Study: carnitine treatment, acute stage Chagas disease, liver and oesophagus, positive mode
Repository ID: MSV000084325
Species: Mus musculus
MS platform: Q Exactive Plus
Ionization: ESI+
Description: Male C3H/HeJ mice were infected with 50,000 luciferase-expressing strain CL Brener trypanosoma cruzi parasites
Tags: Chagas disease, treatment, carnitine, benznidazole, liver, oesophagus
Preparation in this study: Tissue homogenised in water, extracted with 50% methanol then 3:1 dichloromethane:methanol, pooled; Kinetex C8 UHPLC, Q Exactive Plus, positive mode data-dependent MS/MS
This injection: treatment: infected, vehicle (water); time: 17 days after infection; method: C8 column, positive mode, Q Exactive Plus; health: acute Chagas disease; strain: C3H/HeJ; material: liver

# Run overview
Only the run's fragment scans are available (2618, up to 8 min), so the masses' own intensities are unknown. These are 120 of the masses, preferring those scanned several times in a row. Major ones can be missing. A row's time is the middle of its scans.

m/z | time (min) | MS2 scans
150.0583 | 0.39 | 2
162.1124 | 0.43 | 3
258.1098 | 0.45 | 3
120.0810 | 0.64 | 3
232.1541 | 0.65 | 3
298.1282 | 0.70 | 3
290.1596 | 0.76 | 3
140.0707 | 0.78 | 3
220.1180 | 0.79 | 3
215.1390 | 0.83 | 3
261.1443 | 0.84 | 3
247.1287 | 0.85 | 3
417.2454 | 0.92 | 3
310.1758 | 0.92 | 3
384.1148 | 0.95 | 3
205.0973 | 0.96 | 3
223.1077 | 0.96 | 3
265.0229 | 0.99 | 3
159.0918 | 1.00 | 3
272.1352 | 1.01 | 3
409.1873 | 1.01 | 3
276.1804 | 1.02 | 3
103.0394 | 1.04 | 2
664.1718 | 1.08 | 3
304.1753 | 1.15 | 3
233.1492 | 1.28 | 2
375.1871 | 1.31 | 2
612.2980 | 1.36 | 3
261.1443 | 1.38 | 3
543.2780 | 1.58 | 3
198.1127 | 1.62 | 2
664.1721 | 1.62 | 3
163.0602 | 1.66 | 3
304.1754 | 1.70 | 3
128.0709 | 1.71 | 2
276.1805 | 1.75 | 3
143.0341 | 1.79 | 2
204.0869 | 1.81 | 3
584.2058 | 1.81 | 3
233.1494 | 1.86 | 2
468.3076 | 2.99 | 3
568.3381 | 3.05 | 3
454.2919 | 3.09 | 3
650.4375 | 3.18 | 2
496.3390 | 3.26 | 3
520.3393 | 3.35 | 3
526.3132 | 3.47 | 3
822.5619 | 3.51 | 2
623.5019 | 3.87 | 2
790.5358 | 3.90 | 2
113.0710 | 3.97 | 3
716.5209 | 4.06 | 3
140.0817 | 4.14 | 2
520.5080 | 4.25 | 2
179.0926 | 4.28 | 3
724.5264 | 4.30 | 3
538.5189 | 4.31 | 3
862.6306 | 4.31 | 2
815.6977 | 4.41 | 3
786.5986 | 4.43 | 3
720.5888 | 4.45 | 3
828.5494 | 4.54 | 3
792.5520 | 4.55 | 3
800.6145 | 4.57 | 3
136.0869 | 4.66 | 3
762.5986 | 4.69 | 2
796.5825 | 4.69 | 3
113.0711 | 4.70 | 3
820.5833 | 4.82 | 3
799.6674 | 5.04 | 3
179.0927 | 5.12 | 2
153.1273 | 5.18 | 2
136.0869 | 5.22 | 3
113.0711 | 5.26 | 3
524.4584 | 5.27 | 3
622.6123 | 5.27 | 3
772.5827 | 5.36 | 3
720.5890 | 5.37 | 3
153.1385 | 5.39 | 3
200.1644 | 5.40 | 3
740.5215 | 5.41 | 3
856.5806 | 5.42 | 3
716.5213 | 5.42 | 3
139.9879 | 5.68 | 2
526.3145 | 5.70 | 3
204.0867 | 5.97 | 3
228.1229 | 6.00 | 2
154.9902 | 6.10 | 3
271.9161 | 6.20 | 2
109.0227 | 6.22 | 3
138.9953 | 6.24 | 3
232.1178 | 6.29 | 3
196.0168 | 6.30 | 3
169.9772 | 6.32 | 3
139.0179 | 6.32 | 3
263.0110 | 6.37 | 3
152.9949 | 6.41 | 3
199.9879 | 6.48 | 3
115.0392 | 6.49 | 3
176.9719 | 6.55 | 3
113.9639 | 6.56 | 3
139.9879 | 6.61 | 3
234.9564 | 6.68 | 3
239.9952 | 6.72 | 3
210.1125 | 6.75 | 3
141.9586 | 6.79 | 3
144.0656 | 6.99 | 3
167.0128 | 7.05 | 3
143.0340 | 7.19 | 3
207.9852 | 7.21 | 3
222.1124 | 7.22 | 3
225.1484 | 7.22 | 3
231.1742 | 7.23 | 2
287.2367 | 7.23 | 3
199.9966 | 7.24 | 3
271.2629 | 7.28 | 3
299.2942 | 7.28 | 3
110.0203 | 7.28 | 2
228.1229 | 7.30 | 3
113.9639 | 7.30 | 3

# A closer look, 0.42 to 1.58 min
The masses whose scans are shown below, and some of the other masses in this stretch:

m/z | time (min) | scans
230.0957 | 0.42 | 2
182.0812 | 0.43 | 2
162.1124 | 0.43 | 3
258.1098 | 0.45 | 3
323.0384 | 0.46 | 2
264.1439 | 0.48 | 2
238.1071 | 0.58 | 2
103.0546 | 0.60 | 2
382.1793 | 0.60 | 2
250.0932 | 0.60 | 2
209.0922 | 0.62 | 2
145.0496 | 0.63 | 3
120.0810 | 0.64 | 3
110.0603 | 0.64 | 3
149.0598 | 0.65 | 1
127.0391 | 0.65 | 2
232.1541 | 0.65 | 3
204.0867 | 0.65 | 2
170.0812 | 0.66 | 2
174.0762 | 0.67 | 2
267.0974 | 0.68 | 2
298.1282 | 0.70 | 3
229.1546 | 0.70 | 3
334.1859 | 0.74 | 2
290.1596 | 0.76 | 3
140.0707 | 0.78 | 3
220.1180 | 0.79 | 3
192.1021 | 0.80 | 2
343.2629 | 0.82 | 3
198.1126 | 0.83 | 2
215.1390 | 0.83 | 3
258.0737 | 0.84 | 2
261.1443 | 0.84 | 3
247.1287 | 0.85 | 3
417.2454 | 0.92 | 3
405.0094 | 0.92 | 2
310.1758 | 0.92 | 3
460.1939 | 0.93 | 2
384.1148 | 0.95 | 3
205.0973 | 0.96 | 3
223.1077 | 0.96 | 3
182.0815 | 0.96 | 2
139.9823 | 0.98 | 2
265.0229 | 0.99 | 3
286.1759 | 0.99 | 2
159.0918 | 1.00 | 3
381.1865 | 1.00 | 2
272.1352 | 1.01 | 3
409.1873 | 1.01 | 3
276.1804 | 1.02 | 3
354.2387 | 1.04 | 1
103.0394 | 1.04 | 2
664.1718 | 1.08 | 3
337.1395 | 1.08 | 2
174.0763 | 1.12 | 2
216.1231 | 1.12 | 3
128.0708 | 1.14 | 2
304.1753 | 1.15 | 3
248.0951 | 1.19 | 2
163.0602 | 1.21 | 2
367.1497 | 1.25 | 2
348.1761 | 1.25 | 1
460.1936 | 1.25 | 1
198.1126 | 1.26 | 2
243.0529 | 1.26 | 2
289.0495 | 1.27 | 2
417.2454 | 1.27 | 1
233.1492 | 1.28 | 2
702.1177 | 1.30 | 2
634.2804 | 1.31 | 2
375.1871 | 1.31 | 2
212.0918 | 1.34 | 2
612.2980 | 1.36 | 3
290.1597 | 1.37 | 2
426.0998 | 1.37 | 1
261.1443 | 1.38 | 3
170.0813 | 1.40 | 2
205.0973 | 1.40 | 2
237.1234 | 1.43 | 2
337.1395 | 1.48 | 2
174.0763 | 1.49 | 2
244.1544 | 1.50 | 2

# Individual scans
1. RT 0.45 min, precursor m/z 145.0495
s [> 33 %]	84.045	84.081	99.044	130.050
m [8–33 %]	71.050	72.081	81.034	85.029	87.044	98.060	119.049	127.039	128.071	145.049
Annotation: Neutral losses: H2O to 127.039, CH2O2 to 99.044, CH2O2 + H2O to 81.034, C2H2O3 to 71.050. Small ions: 87.044 C4H7O2+, 85.029 C4H5O2+, 84.045 C4H6NO+, 81.034 C5H5O+, 71.050 C4H7O+. Commonly read as 84.045 (glutamate or glutamine fragment), though other structures fit.

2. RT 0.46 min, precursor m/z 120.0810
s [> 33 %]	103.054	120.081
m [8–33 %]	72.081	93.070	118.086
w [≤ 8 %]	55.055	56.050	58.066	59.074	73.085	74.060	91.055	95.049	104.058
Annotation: The ion is C8H10N+.

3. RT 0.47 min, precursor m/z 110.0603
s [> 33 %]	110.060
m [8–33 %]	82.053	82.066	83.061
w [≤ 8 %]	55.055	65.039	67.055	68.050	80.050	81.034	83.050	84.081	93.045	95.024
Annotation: Tentative composition C6H8NO+. Estimated probability 0.74.
Assigned peaks: m/z 55.055 C4H7+ loss of C2HNO; m/z 65.039 C5H5+ loss of CH3NO; m/z 67.055 C5H7+ loss of HNCO; m/z 68.050 C4H6N+ loss of C2H2O; m/z 80.050 C5H6N+ loss of CH2O; m/z 81.034 C5H5O+ loss of CH3N; m/z 82.066 C5H8N+ loss of CO; m/z 83.050 C5H7O+ loss of HCN; m/z 110.060 precursor

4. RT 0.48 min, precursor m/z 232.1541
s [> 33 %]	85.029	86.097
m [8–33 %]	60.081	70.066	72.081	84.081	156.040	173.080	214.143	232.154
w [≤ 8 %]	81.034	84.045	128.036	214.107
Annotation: Fragments are those of a acylcarnitine. Mass fits CAR 4:0, C11H21NO4, as [M+H]+.
Assigned peaks: m/z 60.081 C3H10N+ loss of C8H12O4; m/z 70.066 C4H8N+ loss of C7H14O4; m/z 72.081 C4H10N+ loss of C7H12O4; m/z 81.034 C5H5O+; m/z 84.045 C4H6NO+ loss of C7H16O3; m/z 84.081 C5H10N+ loss of C6H12O4; m/z 85.029 C4H5O2+ loss of C7H17NO2; m/z 86.097 C5H12N+ loss of C6H10O4; m/z 173.080 C8H13O4+ loss of C3H9N; m/z 214.143 C11H20NO3+ loss of H2O; m/z 232.154 precursor

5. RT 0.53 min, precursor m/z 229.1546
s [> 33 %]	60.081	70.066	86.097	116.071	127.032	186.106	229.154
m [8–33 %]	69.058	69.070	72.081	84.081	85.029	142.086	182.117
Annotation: Likely formula C11H20N2O3 ([M+H]+, ion C11H21N2O3+). Estimated probability 0.93. Likely class: Carboxylic acids and derivatives.
Assigned peaks: m/z 60.081 C3H10N+ loss of C8H11NO3; m/z 69.070 C5H9+ loss of C6H12N2O3; m/z 70.066 C4H8N+ loss of C7H13NO3; m/z 72.081 C4H10N+ loss of C7H11NO3; m/z 84.081 C5H10N+ loss of C6H11NO3; m/z 85.029 C4H5O2+ loss of C7H16N2O; m/z 86.097 C5H12N+ loss of C6H9NO3; m/z 116.071 C5H10NO2+ loss of C6H11NO; m/z 142.086 C7H12NO2+ loss of C4H9NO; m/z 182.117 C10H16NO2+ loss of CH5NO; m/z 229.154 precursor
Structure candidates for C11H20N2O3 [M+H]+, most likely first: H-Ile-Pro-OH, CCC(C)C(N)C(=O)N1CCCC1C(=O)O: 14%; Leucylproline, CC(C)CC(N)C(=O)N1CCCC1C(=O)O: 9%; something else: 77%

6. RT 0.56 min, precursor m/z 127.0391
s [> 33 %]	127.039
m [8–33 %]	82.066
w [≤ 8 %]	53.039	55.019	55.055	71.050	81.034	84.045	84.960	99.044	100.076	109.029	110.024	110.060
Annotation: Tentative composition C6H7O3+.

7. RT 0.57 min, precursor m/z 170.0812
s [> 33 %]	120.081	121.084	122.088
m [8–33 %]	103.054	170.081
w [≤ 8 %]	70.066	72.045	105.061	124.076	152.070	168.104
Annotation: The ion is C8H12NO3+. A better scan would help confirm this. Much of the strong signal is not assigned to this ion.

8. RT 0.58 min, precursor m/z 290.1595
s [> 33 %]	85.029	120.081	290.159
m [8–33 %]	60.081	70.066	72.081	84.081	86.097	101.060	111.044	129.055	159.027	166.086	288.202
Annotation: Tentatively the lipid CAR 6:1;O2 (C13H23NO6, [M+H]+). A better scan would help confirm this. Estimated probability 0.64.
Assigned peaks: m/z 60.081 C3H10N+; m/z 70.066 C4H8N+; m/z 72.081 C4H10N+; m/z 84.081 C5H10N+; m/z 85.029 C4H5O2+; m/z 86.097 C5H12N+; m/z 101.060 C5H9O2+ loss of C8H15NO4; m/z 111.044 C6H7O2+ loss of C7H17NO4; m/z 120.081 C8H10N+; m/z 129.055 C6H9O3+ loss of C7H15NO3; m/z 290.159 precursor

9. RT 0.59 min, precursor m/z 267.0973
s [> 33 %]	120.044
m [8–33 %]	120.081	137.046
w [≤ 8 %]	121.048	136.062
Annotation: [M+H]+ of C12H14N2O5, probably Aminobenzoyl-glutamate, Nc1ccc(C(=O)NC(CCC(=O)O)C(=O)O)cc1. Estimated probability 0.70. Likely class: Carboxylic acids and derivatives.
Assigned peaks: m/z 120.044 C7H6NO+ (*C(=O)c1ccc(N)cc1); m/z 120.081 C8H10N+ loss of C4H5NO5; m/z 136.062 C4H10NO4+ loss of C8H5NO; m/z 137.046 C4H9O5+ loss of C8H6N2
Structure candidates for C12H14N2O5 [M+H]+, most likely first: Aminobenzoyl-glutamate, Nc1ccc(C(=O)NC(CCC(=O)O)C(=O)O)cc1: 70%; something else: 30%

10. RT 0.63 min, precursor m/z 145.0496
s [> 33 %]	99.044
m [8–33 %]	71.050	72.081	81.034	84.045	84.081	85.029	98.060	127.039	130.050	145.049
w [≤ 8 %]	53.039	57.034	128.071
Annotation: Neutral losses: H2O to 127.039, CH2O2 to 99.044, CH2O2 + H2O to 81.034, C2H2O3 to 71.050. Small ions: 85.029 C4H5O2+, 84.045 C4H6NO+, 81.034 C5H5O+, 71.050 C4H7O+, 57.034 C3H5O+, 53.039 C4H5+. Commonly read as 84.045 (glutamate or glutamine fragment), though other structures fit.

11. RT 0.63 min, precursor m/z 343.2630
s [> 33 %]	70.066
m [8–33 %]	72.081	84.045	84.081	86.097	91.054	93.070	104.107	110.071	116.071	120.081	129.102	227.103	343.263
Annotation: Small ions: 120.081 C8H10N+, 116.071 C5H10NO2+, 104.107 C5H14NO+, 93.070 C7H9+, 91.054 C7H7+, 86.097 C5H12N+, 84.081 C5H10N+, 84.045 C4H6NO+, 72.081 C4H10N+, 70.066 C4H8N+. Commonly read as 86.097 (leucine or isoleucine immonium), 84.081 (lysine or pipecolate immonium), 84.045 (glutamate or glutamine fragment), though other structures fit.

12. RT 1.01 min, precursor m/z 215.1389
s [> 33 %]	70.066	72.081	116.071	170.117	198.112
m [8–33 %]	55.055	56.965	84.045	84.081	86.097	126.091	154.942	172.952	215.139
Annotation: The ion is C10H19N2O3+. Estimated probability 0.99.
Assigned peaks: m/z 55.055 C4H7+ loss of C6H12N2O3; m/z 70.066 C4H8N+ loss of C6H11NO3; m/z 72.081 C4H10N+ loss of C6H9NO3; m/z 84.045 C4H6NO+ loss of C6H13NO2; m/z 84.081 C5H10N+ loss of C5H9NO3; m/z 86.097 C5H12N+ loss of C5H7NO3; m/z 116.071 C5H10NO2+ loss of C5H9NO; m/z 126.091 C7H12NO+ loss of C3H7NO2; m/z 170.117 C9H16NO2+ loss of CH3NO; m/z 198.112 C10H16NO3+ loss of NH3; m/z 215.139 precursor

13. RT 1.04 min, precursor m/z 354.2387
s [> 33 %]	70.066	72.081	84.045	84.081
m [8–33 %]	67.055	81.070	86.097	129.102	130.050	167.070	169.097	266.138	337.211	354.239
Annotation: Tentative composition C18H32N3O4+. Estimated probability 0.68.
Assigned peaks: m/z 67.055 C5H7+; m/z 70.066 C4H8N+; m/z 72.081 C4H10N+; m/z 81.070 C6H9+; m/z 84.045 C4H6NO+; m/z 84.081 C5H10N+; m/z 86.097 C5H12N+; m/z 129.102 C6H13N2O+; m/z 130.050 C5H8NO3+; m/z 167.070 C9H11O3+ loss of C9H21N3O; m/z 169.097 C8H13N2O2+ loss of C10H19NO2; m/z 266.138 C14H20NO4+ loss of C4H12N2; m/z 354.239 precursor
Structure candidates for C18H31N3O4 [M+H]+, most likely first: COc1cc(CCC(=O)NCCCNCCCCN)cc(OC)c1O (in silico): 16%; something else: 84%

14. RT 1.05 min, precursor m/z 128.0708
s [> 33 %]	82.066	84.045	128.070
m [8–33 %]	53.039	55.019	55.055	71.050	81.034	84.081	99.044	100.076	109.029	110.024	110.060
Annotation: The ion is C6H10NO2+. Estimated probability 1.00.
Assigned peaks: m/z 53.039 C4H5+ loss of C2H5NO2; m/z 55.019 C3H3O+ loss of C3H7NO; m/z 55.055 C4H7+ loss of C2H3NO2; m/z 71.050 C4H7O+ loss of C2H3NO; m/z 81.034 C5H5O+ loss of CH5NO; m/z 82.066 C5H8N+ loss of CH2O2; m/z 84.045 C4H6NO+ loss of C2H4O; m/z 84.081 C5H10N+ loss of CO2; m/z 99.044 C5H7O2+ loss of CH3N; m/z 100.076 C5H10NO+ loss of CO; m/z 110.060 C6H8NO+ loss of H2O; m/z 128.070 precursor

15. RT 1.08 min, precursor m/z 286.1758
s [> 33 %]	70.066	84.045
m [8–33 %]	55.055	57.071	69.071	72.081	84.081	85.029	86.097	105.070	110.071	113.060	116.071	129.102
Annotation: Likely formula C13H23N3O4 ([M+H]+, ion C13H24N3O4+). Estimated probability 0.97. Likely class: Carboxylic acids and derivatives.
Assigned peaks: m/z 55.055 C4H7+; m/z 57.071 C4H9+; m/z 69.071 C5H9+; m/z 70.066 C4H8N+; m/z 72.081 C4H10N+; m/z 84.045 C4H6NO+; m/z 84.081 C5H10N+; m/z 85.029 C4H5O2+; m/z 86.097 C5H12N+; m/z 105.070 C8H9+ loss of C5H15N3O4; m/z 110.071 C5H8N3+ loss of C8H16O4; m/z 113.060 C6H9O2+ loss of C7H15N3O2; m/z 116.071 C5H10NO2+ loss of C8H14N2O2; m/z 129.102 C6H13N2O+ loss of C7H11NO3

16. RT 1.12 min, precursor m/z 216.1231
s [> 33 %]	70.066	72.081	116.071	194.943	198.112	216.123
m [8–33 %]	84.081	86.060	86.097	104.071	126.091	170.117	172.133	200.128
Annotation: Likely formula C10H17NO4 ([M+H]+, ion C10H18NO4+). Estimated probability 0.82.
Assigned peaks: m/z 70.066 C4H8N+ loss of C6H10O4; m/z 72.081 C4H10N+ loss of C6H8O4; m/z 84.081 C5H10N+ loss of C5H8O4; m/z 86.060 C4H8NO+ loss of C6H10O3; m/z 86.097 C5H12N+ loss of C5H6O4; m/z 104.071 C4H10NO2+ loss of C6H8O2; m/z 116.071 C5H10NO2+ loss of C5H8O2; m/z 126.091 C7H12NO+ loss of C3H6O3; m/z 170.117 C9H16NO2+ loss of CH2O2; m/z 172.133 C9H18NO2+ loss of CO2; m/z 198.112 C10H16NO3+ loss of H2O; m/z 216.123 precursor
Structure candidates for C10H17NO4 [M+H]+, most likely first: 1-(2-hydroxy-3-methylbutanoyl)pyrrolidine-2-carboxylic acid, CC(C)C(O)C(=O)N1CCCC1C(=O)O: 7%; 3-methyl-2-(4-oxopentanoylamino)butanoic acid, CC(=O)CCC(=O)NC(C(=O)O)C(C)C: 3%; something else: 90%

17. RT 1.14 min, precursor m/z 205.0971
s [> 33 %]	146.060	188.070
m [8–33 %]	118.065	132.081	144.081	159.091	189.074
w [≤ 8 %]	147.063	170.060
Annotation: Putatively Tryptophan (C11H12N2O2, [M+H]+): NC(Cc1c[nH]c2ccccc12)C(=O)O Could also be O=C(O)CNCc1c[nH]c2ccccc12. Class: Organoheterocyclic compounds > Indoles and derivatives.
Assigned peaks: m/z 118.065 C8H8N+ loss of C3H5NO2; m/z 132.081 C9H10N+ loss of C2H3NO2; m/z 144.081 C10H10N+ loss of CH3NO2; m/z 146.060 C9H8NO+ loss of C2H5NO; m/z 159.091 C10H11N2+ loss of CH2O2; m/z 170.060 C11H8NO+ loss of H2O + NH3; m/z 188.070 C11H10NO2+ loss of NH3

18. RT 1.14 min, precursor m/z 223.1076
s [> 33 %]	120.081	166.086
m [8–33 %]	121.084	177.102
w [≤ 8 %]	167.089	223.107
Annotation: [M+H]+, C11H14N2O3, NCC(=O)NC(Cc1ccccc1)C(=O)O, Glycyl-L-phenylalanine [level 2]. Compound class: Organic acids and derivatives > Carboxylic acids and derivatives.
Assigned peaks: m/z 120.081 C8H10N+ phenylalanine immonium; m/z 166.086 C9H12NO2+ (*NC(Cc1ccccc1)C(=O)O); m/z 177.102 C10H13N2O+ loss of CH2O2; m/z 223.107 precursor

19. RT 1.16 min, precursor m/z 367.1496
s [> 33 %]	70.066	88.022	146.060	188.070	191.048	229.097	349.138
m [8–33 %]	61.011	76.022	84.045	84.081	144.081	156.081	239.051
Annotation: Tentative composition C17H23N2O7+. This spectrum alone may not be enough to confirm it. Estimated probability 0.59.
Assigned peaks: m/z 70.066 C4H8N+; m/z 84.045 C4H6NO+; m/z 84.081 C5H10N+; m/z 144.081 C10H10N+; m/z 146.060 C9H8NO+; m/z 156.081 C11H10N+; m/z 188.070 C11H10NO2+ loss of C6H13NO5; m/z 229.097 C13H13N2O2+ loss of C4H10O5; m/z 349.138 C17H21N2O6+ loss of H2O

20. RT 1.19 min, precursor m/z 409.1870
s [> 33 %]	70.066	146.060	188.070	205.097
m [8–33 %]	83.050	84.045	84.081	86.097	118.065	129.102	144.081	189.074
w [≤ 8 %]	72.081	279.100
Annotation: Comes out with scan 17, and together they fit one molecule, C11H12N2O2, as [M+H]+ there and [2M+H]+ here. The ion is then C22H25N4O4+.
Assigned peaks: m/z 70.066 C4H8N+; m/z 72.081 C4H10N+; m/z 83.050 C5H7O+; m/z 84.045 C4H6NO+; m/z 84.081 C5H10N+; m/z 86.097 C5H12N+; m/z 118.065 C8H8N+; m/z 129.102 C6H13N2O+; m/z 144.081 C10H10N+; m/z 146.060 C9H8NO+; m/z 188.070 C11H10NO2+; m/z 205.097 C11H13N2O2+

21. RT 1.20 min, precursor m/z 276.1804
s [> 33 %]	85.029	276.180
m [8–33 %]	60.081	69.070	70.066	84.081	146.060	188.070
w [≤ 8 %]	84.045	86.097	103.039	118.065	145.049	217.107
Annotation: acylcarnitine; CAR 6:0;O; C13H25NO5; [M+H]+. Only the carbons, unsaturation and extra oxygens of the chain are known.
Assigned peaks: m/z 60.081 C3H10N+; m/z 69.070 C5H9+; m/z 70.066 C4H8N+; m/z 84.045 C4H6NO+ loss of C9H20O4; m/z 84.081 C5H10N+ loss of C8H16O5; m/z 85.029 C4H5O2+ loss of C9H21NO3; m/z 86.097 C5H12N+ loss of C8H14O5; m/z 103.039 C4H7O3+ loss of C9H19NO2; m/z 118.065 C8H8N+; m/z 145.049 C6H9O4+ loss of C7H17NO; m/z 146.060 C9H8NO+; m/z 217.107 C10H17O5+ loss of C3H9N; m/z 276.180 precursor

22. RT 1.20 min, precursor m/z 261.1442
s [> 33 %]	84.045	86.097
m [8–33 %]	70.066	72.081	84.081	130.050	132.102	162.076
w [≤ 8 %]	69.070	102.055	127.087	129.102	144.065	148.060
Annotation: Tentatively gamma-Glutamylleucine, CC(C)CC(NC(=O)CCC(N)C(=O)O)C(=O)O or a related isomer (C11H20N2O5, [M+H]+). Estimated probability 0.58. Likely class: Carboxylic acids and derivatives.
Assigned peaks: m/z 69.070 C5H9+ loss of C6H12N2O5; m/z 70.066 C4H8N+ loss of C7H13NO5; m/z 72.081 C4H10N+ loss of C7H11NO5; m/z 84.045 C4H6NO+ loss of C7H15NO4; m/z 84.081 C5H10N+ loss of C6H11NO5; m/z 86.097 C5H12N+ loss of C6H9NO5; m/z 102.055 C4H8NO2+ loss of C7H13NO3; m/z 127.087 C6H11N2O+ loss of C5H10O4; m/z 129.102 C6H13N2O+ loss of C5H8O4; m/z 130.050 C5H8NO3+ loss of C6H13NO2; m/z 132.102 C6H14NO2+ loss of C5H7NO3; m/z 144.065 C6H10NO3+ loss of C5H11NO2; m/z 148.060 C5H10NO4+ loss of C6H11NO; m/z 162.076 C6H12NO4+ loss of C5H9NO
Structure candidates for C11H20N2O5 [M+H]+, most likely first: gamma-Glutamylleucine, CC(C)CC(NC(=O)CCC(N)C(=O)O)C(=O)O: 21%; gamma-Glu-Ile, CCC(C)C(NC(=O)CCC(N)C(=O)O)C(=O)O: 17%; 2-[[(4S)-4-amino-4-carboxybutanoyl]amino]hexanoic acid, CCCCC(NC(=O)CCC(N)C(=O)O)C(=O)O: 3%; something else: 59%

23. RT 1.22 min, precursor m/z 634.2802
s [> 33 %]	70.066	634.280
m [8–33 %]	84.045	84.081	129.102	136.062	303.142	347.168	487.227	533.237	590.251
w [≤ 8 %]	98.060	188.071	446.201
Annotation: Tentative composition C26H41N7NaO10+. This ion alone may not settle the call. Estimated probability 0.73.
Assigned peaks: m/z 70.066 C4H8N+; m/z 84.045 C4H6NO+; m/z 84.081 C5H10N+; m/z 98.060 C5H8NO+; m/z 129.102 C6H13N2O+; m/z 136.062 C5H6N5+; m/z 188.071 C11H10NO2+; m/z 634.280 precursor

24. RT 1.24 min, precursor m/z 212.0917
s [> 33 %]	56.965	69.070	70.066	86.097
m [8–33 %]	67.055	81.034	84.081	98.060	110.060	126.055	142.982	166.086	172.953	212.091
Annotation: The ion is C10H14NO4+. Estimated probability 0.95.
Assigned peaks: m/z 67.055 C5H7+ loss of C5H7NO4; m/z 69.070 C5H9+ loss of C5H5NO4; m/z 70.066 C4H8N+ loss of C6H6O4; m/z 81.034 C5H5O+ loss of C5H9NO3; m/z 84.081 C5H10N+ loss of C5H4O4; m/z 98.060 C5H8NO+ loss of C5H6O3; m/z 110.060 C6H8NO+ loss of C4H6O3; m/z 126.055 C6H8NO2+ loss of C4H6O2; m/z 166.086 C9H12NO2+ loss of CH2O2; m/z 212.091 precursor
Structure candidates for C10H13NO4 [M+H]+, most likely first: CC12C(=O)N(O)C(=O)C1(C)C1CCC2O1: 6%; CC12C(O)=NC(=O)C1(CO)C1CCC2O1: 5%; something else: 89%

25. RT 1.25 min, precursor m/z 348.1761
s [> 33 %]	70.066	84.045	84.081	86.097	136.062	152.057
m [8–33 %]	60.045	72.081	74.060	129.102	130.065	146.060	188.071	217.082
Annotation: Likely formula C14H25N3O7 ([M+H]+, ion C14H26N3O7+). Estimated probability 0.82.
Assigned peaks: m/z 60.045 C2H6NO+; m/z 70.066 C4H8N+; m/z 72.081 C4H10N+; m/z 74.060 C3H8NO+; m/z 84.045 C4H6NO+; m/z 84.081 C5H10N+; m/z 86.097 C5H12N+; m/z 129.102 C6H13N2O+; m/z 130.065 C9H8N+; m/z 136.062 C4H10NO4+; m/z 146.060 C9H8NO+; m/z 188.071 C11H10NO2+; m/z 217.082 C8H13N2O5+ loss of C6H13NO2
Structure candidates for C14H25N3O7 [M+H]+, most likely first: Thr-Asp-Leu, CC(C)CC(NC(=O)C(CC(=O)O)NC(=O)C(N)C(C)O)C(=O)O: 8%; Thr-Asp-Ile, CCC(C)C(NC(=O)C(CC(=O)O)NC(=O)C(N)C(C)O)C(=O)O: 5%; Ser-Glu-Leu, CC(C)CC(NC(=O)C(CCC(=O)O)NC(=O)C(N)CO)C(=O)O: 5%; something else: 82%

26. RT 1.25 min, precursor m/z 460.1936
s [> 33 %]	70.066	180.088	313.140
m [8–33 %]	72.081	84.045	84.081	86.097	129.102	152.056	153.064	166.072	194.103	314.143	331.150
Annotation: [M+H]+ of C20H25N7O6, probably 5-methyltetrahydrofolic acid, CN1c2c(nc(N)[nH]c2=O)NCC1CNc1ccc(C(=O)NC(CCC(=O)O)C(=O)O)cc1. Estimated probability 0.75.
Assigned peaks: m/z 70.066 C4H8N+; m/z 72.081 C4H10N+; m/z 84.045 C4H6NO+; m/z 84.081 C5H10N+; m/z 86.097 C5H12N+; m/z 129.102 C6H13N2O+; m/z 331.150 C12H21N5O6+•
Structure candidates for C20H25N7O6 [M+H]+, most likely first: 5-methyltetrahydrofolic acid, CN1c2c(nc(N)[nH]c2=O)NCC1CNc1ccc(C(=O)NC(CCC(=O)O)C(=O)O)cc1: 75%; Nc1nc2c(c(=O)[nH]1)NC(CCNc1ccc(C(=O)NC(CCC(=O)O)C(=O)O)cc1)CN2: 6%; NC1NC(=O)C2=C(NCC3CN(c4ccc(C(=O)NC(CCC(=O)O)C(=O)O)cc4)CN23)N1: 6%; Cn1c(N)nc(=O)c2c1NCC(CNc1ccc(C(=O)NC(CCC(=O)O)C(=O)O)cc1)N2: 4%; something else: 9%

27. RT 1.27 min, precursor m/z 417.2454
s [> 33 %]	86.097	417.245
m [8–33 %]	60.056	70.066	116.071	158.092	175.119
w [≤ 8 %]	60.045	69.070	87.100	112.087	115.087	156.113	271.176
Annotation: Likely formula C17H32N6O6 ([M+H]+, ion C17H33N6O6+). Estimated probability 1.00. Likely class: Polypeptides.
Assigned peaks: m/z 60.045 C2H6NO+; m/z 69.070 C5H9+; m/z 70.066 C4H8N+; m/z 86.097 C5H12N+; m/z 112.087 C5H10N3+; m/z 115.087 C5H11N2O+; m/z 116.071 C5H10NO2+; m/z 156.113 C7H14N3O+; m/z 158.092 C6H12N3O2+; m/z 175.119 C6H15N4O2+; m/z 271.176 C12H23N4O3+ loss of C5H10N2O3; m/z 417.245 precursor

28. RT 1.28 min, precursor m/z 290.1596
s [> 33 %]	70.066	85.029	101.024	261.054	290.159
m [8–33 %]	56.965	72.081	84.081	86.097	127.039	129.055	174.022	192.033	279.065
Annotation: Level 3: CAR 6:1;O2 | C13H23NO6 | [M+H]+.
Assigned peaks: m/z 70.066 C4H8N+; m/z 72.081 C4H10N+; m/z 84.081 C5H10N+; m/z 85.029 C4H5O2+; m/z 86.097 C5H12N+; m/z 101.024 C4H5O3+ loss of C9H19NO3; m/z 127.039 C6H7O3+ loss of C7H17NO3; m/z 129.055 C6H9O3+ loss of C7H15NO3; m/z 290.159 precursor

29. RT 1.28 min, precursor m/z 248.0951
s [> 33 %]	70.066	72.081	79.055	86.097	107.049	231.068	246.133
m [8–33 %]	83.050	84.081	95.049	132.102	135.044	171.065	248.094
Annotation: Formula only (level 4): ion C10H18NO4S+; adduct uncertain.
Assigned peaks: m/z 70.066 C4H8N+ loss of C6H10O4S; m/z 72.081 C4H10N+ loss of C6H8O4S; m/z 79.055 C6H7+ loss of C4H11NO4S; m/z 83.050 C5H7O+ loss of C5H11NO3S; m/z 84.081 C5H10N+ loss of C5H8O4S; m/z 86.097 C5H12N+ loss of C5H6O4S; m/z 95.049 C6H7O+ loss of C4H11NO3S; m/z 107.049 C7H7O+; m/z 132.102 C6H14NO2+ loss of C4H4O2S; m/z 135.044 C8H7O2+; m/z 171.065 C8H11O4+ loss of C2H7NS; m/z 231.068 C10H15O4S+ loss of NH3; m/z 248.094 precursor

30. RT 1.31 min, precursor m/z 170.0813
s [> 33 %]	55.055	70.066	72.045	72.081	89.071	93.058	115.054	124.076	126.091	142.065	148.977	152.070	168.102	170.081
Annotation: The ion is C8H12NO3+. Estimated probability 0.99.
Assigned peaks: m/z 55.055 C4H7+ loss of C4H5NO3; m/z 70.066 C4H8N+ loss of C4H4O3; m/z 72.045 C3H6NO+ loss of C5H6O2; m/z 72.081 C4H10N+ loss of C4H2O3; m/z 93.058 C6H7N+•; m/z 124.076 C7H10NO+ loss of CH2O2; m/z 126.091 C7H12NO+ loss of CO2; m/z 152.070 C8H10NO2+ loss of H2O; m/z 170.081 precursor

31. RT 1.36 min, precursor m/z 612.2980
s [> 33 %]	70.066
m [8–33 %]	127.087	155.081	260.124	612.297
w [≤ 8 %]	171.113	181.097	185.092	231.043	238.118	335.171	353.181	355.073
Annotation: Likely formula C26H41N7O10 ([M+H]+, ion C26H42N7O10+). Estimated probability 0.80.
Assigned peaks: m/z 70.066 C4H8N+; m/z 127.087 C6H11N2O+; m/z 155.081 C7H11N2O2+; m/z 171.113 C8H15N2O2+; m/z 181.097 C9H13N2O2+; m/z 185.092 C8H13N2O3+; m/z 260.124 C10H18N3O5+; m/z 612.297 precursor

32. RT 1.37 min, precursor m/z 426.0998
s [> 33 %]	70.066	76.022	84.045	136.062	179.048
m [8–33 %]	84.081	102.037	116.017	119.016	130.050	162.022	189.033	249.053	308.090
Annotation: Likely formula C14H23N3O8S2 ([M+H]+, ion C14H24N3O8S2+). Estimated probability 0.91.
Assigned peaks: m/z 70.066 C4H8N+; m/z 76.022 C2H6NS+; m/z 84.045 C4H6NO+; m/z 84.081 C5H10N+; m/z 102.037 C4H8NS+; m/z 116.017 C4H6NOS+; m/z 119.016 C4H7O2S+; m/z 130.050 C5H8NO3+; m/z 136.062 C4H10NO4+; m/z 179.048 C5H11N2O3S+; m/z 189.033 C6H9N2O3S+; m/z 308.090 C10H18N3O6S+ loss of C4H6O2S
Structure candidates for C14H23N3O8S2 [M+H]+, most likely first: CSC(CC(=O)O)SCC(NC(=O)CCC(N)C(=O)O)C(=O)NCC(=O)O (in silico): 22%; something else: 78%

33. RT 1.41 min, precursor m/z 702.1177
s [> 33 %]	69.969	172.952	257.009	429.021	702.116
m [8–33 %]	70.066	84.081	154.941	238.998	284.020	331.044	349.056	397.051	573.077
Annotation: Neutral losses: C5H7NO3 to 573.077. Small ions: 84.081 C5H10N+, 70.066 C4H8N+. Commonly read as 84.081 (lysine or pipecolate immonium), 70.066 (proline immonium), though other structures fit.

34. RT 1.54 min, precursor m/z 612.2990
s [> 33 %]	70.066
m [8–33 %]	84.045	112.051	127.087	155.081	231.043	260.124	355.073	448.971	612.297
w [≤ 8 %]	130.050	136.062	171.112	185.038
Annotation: Tentative composition C26H42N7O10+. Estimated probability 0.69. Likely class: Polypeptides.
Assigned peaks: m/z 70.066 C4H8N+; m/z 84.045 C4H6NO+; m/z 112.051 C4H6N3O+; m/z 127.087 C6H11N2O+; m/z 130.050 C5H8NO3+; m/z 155.081 C7H11N2O2+; m/z 260.124 C10H18N3O5+; m/z 355.073 C7H13N7O10+•; m/z 612.297 precursor

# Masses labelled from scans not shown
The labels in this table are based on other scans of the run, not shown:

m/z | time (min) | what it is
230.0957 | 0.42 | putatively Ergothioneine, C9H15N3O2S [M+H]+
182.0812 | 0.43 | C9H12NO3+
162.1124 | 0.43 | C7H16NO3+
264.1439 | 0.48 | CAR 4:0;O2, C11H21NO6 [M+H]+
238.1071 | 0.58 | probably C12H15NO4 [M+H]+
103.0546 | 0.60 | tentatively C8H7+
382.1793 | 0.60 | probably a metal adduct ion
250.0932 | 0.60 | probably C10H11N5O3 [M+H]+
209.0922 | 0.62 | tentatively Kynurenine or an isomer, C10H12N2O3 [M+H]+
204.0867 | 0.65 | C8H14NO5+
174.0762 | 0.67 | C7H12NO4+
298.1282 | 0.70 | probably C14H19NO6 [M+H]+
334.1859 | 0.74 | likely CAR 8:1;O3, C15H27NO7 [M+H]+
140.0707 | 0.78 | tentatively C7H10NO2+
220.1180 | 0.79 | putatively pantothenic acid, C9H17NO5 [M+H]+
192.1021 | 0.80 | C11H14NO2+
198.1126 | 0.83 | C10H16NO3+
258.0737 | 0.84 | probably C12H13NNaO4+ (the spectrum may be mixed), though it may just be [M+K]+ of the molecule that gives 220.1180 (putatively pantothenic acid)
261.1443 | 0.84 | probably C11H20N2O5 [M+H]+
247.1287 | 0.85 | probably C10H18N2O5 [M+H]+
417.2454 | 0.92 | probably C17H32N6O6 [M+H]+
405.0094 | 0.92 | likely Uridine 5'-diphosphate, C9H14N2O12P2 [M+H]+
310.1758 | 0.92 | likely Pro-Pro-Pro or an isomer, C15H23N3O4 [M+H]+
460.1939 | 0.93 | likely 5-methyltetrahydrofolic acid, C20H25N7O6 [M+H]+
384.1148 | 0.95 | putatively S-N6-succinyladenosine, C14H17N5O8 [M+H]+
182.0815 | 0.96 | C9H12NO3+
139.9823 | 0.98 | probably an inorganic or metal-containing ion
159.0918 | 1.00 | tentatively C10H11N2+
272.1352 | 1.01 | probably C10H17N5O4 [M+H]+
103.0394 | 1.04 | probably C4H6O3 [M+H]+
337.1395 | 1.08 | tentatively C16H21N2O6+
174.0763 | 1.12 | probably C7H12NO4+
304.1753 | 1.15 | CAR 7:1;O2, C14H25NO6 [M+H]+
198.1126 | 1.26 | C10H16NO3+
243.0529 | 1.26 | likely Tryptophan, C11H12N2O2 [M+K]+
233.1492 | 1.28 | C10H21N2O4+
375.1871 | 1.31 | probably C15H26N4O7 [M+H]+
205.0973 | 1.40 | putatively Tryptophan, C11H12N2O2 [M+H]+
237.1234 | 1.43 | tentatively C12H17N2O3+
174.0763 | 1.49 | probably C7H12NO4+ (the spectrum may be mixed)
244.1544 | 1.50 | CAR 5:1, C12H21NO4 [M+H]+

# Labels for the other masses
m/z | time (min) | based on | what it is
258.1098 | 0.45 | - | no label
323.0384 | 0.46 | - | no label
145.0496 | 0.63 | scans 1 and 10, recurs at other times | no label (perhaps background, or a peak's tail)
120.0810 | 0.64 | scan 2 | probably C8H10N+
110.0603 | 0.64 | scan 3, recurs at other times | tentatively C6H8NO+ (perhaps background, or a peak's tail)
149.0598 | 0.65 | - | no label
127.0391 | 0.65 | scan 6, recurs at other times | tentatively C6H7O3+ (perhaps background, or a peak's tail)
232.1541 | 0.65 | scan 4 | CAR 4:0, C11H21NO4 [M+H]+
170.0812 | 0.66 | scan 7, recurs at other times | probably C8H12NO3+ (the spectrum may be mixed) (perhaps background, or a peak's tail)
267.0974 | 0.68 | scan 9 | likely Aminobenzoyl-glutamate, C12H14N2O5 [M+H]+
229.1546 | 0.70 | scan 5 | probably C11H20N2O3 [M+H]+
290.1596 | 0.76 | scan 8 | tentatively CAR 6:1;O2, C13H23NO6 [M+H]+
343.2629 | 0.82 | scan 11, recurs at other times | no label (perhaps background, or a peak's tail)
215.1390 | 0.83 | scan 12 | C10H19N2O3+
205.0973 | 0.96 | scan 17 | putatively Tryptophan or an isomer, C11H12N2O2 [M+H]+
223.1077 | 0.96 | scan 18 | putatively Glycyl-L-phenylalanine, C11H14N2O3 [M+H]+
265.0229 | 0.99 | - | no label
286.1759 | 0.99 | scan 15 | probably C13H23N3O4 [M+H]+
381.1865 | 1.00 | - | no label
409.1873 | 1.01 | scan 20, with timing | probably [2M+H]+ of the molecule that gives 205.0973 (putatively Tryptophan or an isomer)
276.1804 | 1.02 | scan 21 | CAR 6:0;O, C13H25NO5 [M+H]+
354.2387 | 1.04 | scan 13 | tentatively C18H32N3O4+
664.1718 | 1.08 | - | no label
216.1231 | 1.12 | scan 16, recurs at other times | probably C10H17NO4 [M+H]+ (perhaps background, or a peak's tail)
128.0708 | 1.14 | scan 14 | C6H10NO2+
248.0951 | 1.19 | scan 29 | C10H18NO4S+
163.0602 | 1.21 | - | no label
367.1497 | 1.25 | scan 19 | tentatively C17H23N2O7+
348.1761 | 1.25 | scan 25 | probably C14H25N3O7 [M+H]+
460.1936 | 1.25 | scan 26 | likely 5-methyltetrahydrofolic acid, C20H25N7O6 [M+H]+
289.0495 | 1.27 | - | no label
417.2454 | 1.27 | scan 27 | probably C17H32N6O6 [M+H]+
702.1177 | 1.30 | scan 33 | no label
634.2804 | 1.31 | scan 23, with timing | probably [M+Na]+ of the molecule that gives 612.2980 (C26H41N7O10)
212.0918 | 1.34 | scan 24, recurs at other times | C10H14NO4+ (perhaps background, or a peak's tail)
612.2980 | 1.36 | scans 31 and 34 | probably C26H41N7O10 [M+H]+
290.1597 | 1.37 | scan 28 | CAR 6:1;O2, C13H23NO6 [M+H]+
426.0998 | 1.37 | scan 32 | probably C14H23N3O8S2 [M+H]+
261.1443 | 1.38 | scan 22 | tentatively gamma-Glutamylleucine or an isomer, C11H20N2O5 [M+H]+
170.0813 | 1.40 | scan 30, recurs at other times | C8H12NO3+ (perhaps background, or a peak's tail)
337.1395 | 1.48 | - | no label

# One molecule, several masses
- At 0.96 min, 2 masses probably come from one molecule, putatively Tryptophan or an isomer (C11H12N2O2): 205.0973 [M+H]+ and 409.1873 [2M+H]+.
- At 1.36 min, 2 masses probably come from one molecule, C26H41N7O10: 612.2980 [M+H]+ and 634.2804 [M+Na]+.